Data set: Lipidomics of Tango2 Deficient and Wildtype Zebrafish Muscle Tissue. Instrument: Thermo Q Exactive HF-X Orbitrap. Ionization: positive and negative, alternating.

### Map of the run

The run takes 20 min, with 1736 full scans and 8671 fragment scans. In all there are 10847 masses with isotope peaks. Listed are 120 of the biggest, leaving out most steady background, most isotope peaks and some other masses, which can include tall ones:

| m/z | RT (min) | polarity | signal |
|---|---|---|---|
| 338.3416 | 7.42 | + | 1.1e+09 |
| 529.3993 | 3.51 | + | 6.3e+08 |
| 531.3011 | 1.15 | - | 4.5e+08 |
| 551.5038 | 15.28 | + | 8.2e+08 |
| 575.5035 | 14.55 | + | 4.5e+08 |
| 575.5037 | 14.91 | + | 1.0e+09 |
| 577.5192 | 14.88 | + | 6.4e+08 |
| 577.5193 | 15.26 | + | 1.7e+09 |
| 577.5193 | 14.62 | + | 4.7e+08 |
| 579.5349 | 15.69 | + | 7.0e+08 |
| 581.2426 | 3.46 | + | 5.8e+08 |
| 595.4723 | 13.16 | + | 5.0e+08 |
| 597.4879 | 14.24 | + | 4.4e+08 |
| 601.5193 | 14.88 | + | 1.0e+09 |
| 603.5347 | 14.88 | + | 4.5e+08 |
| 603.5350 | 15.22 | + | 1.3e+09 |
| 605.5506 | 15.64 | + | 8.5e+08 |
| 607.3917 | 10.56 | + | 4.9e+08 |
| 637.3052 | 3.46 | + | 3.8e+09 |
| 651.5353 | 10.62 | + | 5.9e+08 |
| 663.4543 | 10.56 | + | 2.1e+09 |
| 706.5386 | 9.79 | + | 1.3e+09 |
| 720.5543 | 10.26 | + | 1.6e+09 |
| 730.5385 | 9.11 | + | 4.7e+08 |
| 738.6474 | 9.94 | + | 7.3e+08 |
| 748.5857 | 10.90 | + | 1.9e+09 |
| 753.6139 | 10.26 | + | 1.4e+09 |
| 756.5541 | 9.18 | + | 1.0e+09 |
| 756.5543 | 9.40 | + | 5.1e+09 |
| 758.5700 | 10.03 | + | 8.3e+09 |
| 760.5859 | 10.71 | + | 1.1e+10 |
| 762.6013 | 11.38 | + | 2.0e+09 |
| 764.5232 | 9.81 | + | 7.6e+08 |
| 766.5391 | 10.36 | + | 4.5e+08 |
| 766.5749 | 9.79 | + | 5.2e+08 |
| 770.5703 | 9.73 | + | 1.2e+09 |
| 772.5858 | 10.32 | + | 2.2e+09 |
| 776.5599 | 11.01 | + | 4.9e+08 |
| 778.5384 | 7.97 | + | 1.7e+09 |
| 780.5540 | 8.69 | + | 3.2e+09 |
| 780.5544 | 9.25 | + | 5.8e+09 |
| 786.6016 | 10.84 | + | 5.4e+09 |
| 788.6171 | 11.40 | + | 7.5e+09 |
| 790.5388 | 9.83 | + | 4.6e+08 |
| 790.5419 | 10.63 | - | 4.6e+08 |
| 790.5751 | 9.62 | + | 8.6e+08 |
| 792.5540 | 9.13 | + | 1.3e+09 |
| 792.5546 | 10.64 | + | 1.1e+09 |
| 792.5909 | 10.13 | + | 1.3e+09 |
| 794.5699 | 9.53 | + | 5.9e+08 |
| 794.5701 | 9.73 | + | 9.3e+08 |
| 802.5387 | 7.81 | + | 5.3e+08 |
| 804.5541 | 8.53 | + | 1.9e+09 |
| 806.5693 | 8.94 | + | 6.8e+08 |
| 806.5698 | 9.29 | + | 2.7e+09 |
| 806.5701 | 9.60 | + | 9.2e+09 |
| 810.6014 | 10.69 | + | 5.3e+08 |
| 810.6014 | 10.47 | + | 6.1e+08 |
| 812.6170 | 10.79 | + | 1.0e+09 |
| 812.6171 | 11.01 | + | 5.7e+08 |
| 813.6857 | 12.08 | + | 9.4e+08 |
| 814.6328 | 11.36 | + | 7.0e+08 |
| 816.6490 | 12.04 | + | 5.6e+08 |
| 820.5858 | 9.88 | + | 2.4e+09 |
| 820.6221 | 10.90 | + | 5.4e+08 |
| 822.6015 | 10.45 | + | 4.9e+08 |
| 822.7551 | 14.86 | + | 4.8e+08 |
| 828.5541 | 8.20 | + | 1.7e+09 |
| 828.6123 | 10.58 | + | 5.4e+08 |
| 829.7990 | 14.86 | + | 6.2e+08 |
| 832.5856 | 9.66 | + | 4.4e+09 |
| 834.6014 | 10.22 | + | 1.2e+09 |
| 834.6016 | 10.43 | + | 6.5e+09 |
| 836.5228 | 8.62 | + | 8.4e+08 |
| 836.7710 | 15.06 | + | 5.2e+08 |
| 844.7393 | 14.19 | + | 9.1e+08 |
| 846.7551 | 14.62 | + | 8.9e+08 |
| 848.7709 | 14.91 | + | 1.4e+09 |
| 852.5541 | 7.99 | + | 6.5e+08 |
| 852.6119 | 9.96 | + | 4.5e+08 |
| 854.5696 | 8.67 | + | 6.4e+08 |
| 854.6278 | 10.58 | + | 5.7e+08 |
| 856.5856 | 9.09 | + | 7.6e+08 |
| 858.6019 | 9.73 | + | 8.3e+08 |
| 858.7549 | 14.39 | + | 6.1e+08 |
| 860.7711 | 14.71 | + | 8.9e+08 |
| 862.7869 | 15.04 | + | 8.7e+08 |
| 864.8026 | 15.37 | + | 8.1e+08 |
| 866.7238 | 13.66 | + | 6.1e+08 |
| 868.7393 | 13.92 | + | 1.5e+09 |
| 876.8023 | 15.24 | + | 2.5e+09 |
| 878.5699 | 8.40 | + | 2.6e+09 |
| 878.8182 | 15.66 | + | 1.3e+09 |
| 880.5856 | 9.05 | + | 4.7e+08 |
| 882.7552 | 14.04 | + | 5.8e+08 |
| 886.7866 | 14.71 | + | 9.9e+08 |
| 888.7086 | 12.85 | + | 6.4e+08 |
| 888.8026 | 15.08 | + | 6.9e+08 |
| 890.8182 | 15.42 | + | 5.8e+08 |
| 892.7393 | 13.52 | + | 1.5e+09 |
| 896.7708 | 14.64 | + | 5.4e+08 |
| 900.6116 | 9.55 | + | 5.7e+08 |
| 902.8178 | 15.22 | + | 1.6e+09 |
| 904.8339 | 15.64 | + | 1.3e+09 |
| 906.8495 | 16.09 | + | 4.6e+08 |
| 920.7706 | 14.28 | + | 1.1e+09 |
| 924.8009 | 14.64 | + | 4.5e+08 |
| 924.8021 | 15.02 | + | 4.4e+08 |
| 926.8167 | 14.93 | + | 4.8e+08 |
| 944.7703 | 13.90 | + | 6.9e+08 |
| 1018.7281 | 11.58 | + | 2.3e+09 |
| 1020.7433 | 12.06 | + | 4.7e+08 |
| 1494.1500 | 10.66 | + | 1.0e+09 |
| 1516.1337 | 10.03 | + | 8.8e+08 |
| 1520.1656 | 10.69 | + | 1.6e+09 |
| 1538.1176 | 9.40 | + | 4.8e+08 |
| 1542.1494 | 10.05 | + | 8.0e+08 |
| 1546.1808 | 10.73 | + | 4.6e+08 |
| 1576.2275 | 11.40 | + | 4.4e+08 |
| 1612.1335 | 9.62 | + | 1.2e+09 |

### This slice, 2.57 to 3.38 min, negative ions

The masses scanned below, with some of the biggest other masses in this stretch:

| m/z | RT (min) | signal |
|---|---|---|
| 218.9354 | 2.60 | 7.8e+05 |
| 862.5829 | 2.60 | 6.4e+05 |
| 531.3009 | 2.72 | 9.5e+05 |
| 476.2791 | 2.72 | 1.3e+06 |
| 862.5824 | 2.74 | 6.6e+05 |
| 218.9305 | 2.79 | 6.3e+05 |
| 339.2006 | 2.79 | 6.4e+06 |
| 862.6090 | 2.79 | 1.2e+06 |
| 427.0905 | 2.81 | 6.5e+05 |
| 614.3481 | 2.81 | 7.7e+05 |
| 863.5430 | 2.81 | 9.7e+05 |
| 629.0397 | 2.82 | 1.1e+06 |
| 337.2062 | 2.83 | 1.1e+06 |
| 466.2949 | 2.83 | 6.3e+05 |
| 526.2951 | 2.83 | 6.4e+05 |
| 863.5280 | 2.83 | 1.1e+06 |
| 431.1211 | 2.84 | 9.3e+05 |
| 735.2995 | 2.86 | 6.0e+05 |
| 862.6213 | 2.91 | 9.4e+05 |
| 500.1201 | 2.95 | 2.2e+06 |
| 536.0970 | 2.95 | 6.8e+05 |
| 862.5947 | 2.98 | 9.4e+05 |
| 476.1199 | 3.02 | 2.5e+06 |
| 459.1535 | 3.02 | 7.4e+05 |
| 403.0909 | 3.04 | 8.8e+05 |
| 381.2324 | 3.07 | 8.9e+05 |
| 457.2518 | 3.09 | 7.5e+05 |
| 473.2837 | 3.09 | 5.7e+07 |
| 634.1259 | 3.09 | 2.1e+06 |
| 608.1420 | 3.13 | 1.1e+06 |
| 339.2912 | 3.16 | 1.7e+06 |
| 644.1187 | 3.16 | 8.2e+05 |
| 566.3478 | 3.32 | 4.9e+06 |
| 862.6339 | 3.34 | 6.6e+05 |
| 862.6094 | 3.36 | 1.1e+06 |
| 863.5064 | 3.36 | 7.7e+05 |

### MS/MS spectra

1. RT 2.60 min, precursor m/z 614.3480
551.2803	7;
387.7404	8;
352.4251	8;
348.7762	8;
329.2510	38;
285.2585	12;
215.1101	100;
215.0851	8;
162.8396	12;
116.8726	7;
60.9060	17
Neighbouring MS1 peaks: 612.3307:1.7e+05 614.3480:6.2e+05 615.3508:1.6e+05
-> Tentative composition C31H53NO9P-.

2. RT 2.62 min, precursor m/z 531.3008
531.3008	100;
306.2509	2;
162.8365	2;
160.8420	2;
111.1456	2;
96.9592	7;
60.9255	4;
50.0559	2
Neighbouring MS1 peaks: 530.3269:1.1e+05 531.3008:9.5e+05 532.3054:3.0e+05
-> Tentative composition C27H47O8S-.

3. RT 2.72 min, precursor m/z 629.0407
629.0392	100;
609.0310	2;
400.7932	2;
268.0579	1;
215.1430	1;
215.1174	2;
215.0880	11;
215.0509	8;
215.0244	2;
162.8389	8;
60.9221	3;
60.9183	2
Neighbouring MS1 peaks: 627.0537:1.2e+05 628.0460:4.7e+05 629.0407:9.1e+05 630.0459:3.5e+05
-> Reads as inorganic or metal-containing ion. This scan alone may not settle the call. (p = 0.78)

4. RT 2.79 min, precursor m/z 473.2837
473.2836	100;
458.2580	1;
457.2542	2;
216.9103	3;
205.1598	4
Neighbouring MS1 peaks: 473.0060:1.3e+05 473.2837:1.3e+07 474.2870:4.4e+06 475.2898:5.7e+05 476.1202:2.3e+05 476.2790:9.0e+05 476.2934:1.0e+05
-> Tentative composition C28H42O4P-. This scan alone may not settle the call. (p = 0.86).
Structure candidates for C28H43O4P [M-H]-, most likely first:
CC(C)(C)CC(C)(C)c1ccc(OP(=O)(O)Oc2ccc(C(C)(C)CC(C)(C)C)cc2)cc1, p=0.28
bis(2,4-ditert-butylphenyl) hydrogen phosphate, CC(C)(C)c1ccc(OP(=O)(O)Oc2ccc(C(C)(C)C)cc2C(C)(C)C)c(C(C)(C)C)c1, p=0.12
bis(4-octylphenyl) hydrogen phosphate, CCCCCCCCc1ccc(OP(=O)(O)Oc2ccc(CCCCCCCC)cc2)cc1, p=0.06
bis(2,6-dibutylphenyl) hydrogen phosphate, CCCCc1cccc(CCCC)c1OP(=O)(O)Oc1c(CCCC)cccc1CCCC, p=0.05
something else, p=0.49
Annotated peaks:
205.1598 C14H21O-
457.2542 C27H38O4P- loss of CH4
473.2836 precursor

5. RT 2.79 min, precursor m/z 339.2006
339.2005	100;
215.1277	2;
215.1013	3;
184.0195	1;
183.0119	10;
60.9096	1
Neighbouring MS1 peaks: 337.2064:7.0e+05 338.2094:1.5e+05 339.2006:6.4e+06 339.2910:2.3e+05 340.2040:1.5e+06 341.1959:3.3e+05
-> C19H31O3S-; most likely C19H32O3S as [M-H]-. No structure assigned. This scan alone may not settle the call. (p = 0.83).
Structure candidates for C19H32O3S [M-H]-, most likely first:
4-tridecylbenzenesulfonic acid, CCCCCCCCCCCCCc1ccc(S(=O)(=O)O)cc1, p=0.31
something else, p=0.69
Annotated peaks:
183.0119 C8H7O3S-
339.2005 precursor

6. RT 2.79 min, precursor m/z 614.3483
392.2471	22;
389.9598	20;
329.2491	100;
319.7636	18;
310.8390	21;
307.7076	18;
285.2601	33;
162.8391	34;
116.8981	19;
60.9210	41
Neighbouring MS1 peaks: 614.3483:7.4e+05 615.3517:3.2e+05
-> A weak lead: LPC 22:5, C30H52NO7P, [M+HCOO]-. Some main peaks are unassigned, so the spectrum may be mixed.

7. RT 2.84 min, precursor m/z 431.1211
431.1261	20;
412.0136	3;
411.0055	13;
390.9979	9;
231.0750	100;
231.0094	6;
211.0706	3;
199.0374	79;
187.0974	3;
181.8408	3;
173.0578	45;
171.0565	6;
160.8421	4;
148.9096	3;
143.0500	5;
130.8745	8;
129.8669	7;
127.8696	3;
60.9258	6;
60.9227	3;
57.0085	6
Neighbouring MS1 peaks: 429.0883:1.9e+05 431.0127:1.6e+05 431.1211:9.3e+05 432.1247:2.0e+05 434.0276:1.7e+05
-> Fragments with one fitting formula: 173.0578 C6H9N2O4-. Formula candidates: C19H19N4O8- 0.41. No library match.

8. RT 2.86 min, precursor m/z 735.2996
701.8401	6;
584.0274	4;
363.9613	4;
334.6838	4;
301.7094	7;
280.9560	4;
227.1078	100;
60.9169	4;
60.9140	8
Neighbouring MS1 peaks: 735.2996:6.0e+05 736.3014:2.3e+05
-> Formula candidates: C36H51N2O10S2- 0.09. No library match.

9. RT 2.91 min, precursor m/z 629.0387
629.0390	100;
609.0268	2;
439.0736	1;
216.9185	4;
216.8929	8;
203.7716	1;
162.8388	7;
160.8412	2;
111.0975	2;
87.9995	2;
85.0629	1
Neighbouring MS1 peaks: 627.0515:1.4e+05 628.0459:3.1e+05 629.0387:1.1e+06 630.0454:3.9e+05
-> Reads as inorganic or metal-containing ion. (p = 0.65)

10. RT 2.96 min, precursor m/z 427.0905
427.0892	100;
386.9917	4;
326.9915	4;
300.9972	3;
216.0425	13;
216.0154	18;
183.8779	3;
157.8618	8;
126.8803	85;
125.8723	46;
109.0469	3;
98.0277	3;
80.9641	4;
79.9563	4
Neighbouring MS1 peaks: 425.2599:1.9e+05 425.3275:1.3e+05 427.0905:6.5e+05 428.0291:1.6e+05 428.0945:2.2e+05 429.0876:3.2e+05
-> Reads as inorganic or metal-containing ion. (p = 0.80)

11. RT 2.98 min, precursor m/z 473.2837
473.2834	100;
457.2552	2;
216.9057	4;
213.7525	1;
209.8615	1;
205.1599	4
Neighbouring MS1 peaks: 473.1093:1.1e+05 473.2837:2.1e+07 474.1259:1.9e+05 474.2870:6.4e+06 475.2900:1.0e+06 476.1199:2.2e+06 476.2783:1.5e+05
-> Tentative composition C28H42O4P-. This scan alone may not settle the call.

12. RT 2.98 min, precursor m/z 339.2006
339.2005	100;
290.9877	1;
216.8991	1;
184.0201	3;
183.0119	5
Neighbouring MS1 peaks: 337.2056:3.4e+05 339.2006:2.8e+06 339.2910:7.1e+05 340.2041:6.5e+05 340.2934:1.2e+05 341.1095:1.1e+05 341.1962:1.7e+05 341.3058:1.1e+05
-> C19H31O3S-; most likely C19H32O3S as [M-H]-. No structure assigned. This scan alone may not settle the call. (p = 0.82).
Structure candidates for C19H32O3S [M-H]-, most likely first:
4-tridecylbenzenesulfonic acid, CCCCCCCCCCCCCc1ccc(S(=O)(=O)O)cc1, p=0.33
something else, p=0.67
Annotated peaks:
183.0119 C8H7O3S-
184.0201 C8H8O3S-•
339.2005 precursor

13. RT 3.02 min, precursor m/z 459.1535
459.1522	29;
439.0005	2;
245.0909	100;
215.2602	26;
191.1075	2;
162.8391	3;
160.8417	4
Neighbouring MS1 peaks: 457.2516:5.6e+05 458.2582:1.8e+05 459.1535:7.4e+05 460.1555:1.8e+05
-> Formula candidates: C21H23N4O8- 0.12. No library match.

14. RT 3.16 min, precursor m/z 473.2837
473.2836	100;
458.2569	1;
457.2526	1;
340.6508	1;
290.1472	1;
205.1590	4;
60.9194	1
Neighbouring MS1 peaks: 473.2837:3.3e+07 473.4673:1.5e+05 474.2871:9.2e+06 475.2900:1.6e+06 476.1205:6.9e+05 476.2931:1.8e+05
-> C28H42O4P-; most likely C28H43O4P as [M-H]-. No structure assigned.

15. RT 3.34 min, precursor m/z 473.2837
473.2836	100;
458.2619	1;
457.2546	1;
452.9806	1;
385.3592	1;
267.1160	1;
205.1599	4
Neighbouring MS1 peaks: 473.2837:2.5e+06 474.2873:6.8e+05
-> C28H42O4P-; most likely C28H43O4P as [M-H]-. No structure assigned. (p = 0.96).
Structure candidates for C28H43O4P [M-H]-, most likely first:
bis(2,4-ditert-butylphenyl) hydrogen phosphate, CC(C)(C)c1ccc(OP(=O)(O)Oc2ccc(C(C)(C)C)cc2C(C)(C)C)c(C(C)(C)C)c1, p=0.44
bis(3,5-ditert-butyl-4-hydroxyphenyl)phosphinic acid, CC(C)(C)c1cc(P(=O)(O)c2cc(C(C)(C)C)c(O)c(C(C)(C)C)c2)cc(C(C)(C)C)c1O, p=0.11
bis(3,5-ditert-butylphenyl) hydrogen phosphate, CC(C)(C)c1cc(OP(=O)(O)Oc2cc(C(C)(C)C)cc(C(C)(C)C)c2)cc(C(C)(C)C)c1, p=0.04
something else, p=0.41
Annotated peaks:
205.1599 C14H21O-
267.1160 C14H20O3P-
457.2546 C27H38O4P- loss of CH4
458.2619 C27H39O4P-•
473.2836 precursor

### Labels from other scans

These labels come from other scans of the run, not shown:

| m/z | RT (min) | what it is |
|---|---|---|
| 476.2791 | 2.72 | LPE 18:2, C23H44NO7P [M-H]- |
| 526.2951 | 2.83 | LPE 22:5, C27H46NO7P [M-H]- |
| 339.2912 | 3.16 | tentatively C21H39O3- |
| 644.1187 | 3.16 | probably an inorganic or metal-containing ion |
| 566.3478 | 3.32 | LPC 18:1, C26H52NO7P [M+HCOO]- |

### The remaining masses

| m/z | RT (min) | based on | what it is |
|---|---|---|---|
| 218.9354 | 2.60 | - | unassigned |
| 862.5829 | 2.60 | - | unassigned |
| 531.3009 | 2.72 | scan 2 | tentatively C27H47O8S- |
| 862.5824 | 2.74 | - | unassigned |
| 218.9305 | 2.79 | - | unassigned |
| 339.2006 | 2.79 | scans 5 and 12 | probably C19H32O3S [M-H]- |
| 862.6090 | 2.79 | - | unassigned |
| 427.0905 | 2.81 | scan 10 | probably an inorganic or metal-containing ion |
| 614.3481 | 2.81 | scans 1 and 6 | tentatively LPC 22:5, C30H52NO7P [M+HCOO]- (the spectrum may be mixed) |
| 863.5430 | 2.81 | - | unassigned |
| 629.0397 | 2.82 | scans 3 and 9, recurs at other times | probably an inorganic or metal-containing ion (perhaps background, or a peak's tail) |
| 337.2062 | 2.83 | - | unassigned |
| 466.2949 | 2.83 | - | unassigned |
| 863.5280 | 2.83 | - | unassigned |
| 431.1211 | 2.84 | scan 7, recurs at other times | unassigned (perhaps background, or a peak's tail) |
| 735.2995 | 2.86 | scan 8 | unassigned |
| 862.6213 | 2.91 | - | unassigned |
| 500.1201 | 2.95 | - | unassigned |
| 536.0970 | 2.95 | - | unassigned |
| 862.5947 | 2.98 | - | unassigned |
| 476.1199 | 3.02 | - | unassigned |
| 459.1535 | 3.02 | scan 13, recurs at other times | unassigned (perhaps background, or a peak's tail) |
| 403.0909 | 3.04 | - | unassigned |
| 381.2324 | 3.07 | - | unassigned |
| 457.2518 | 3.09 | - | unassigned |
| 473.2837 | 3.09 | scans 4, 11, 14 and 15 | probably C28H43O4P [M-H]- |
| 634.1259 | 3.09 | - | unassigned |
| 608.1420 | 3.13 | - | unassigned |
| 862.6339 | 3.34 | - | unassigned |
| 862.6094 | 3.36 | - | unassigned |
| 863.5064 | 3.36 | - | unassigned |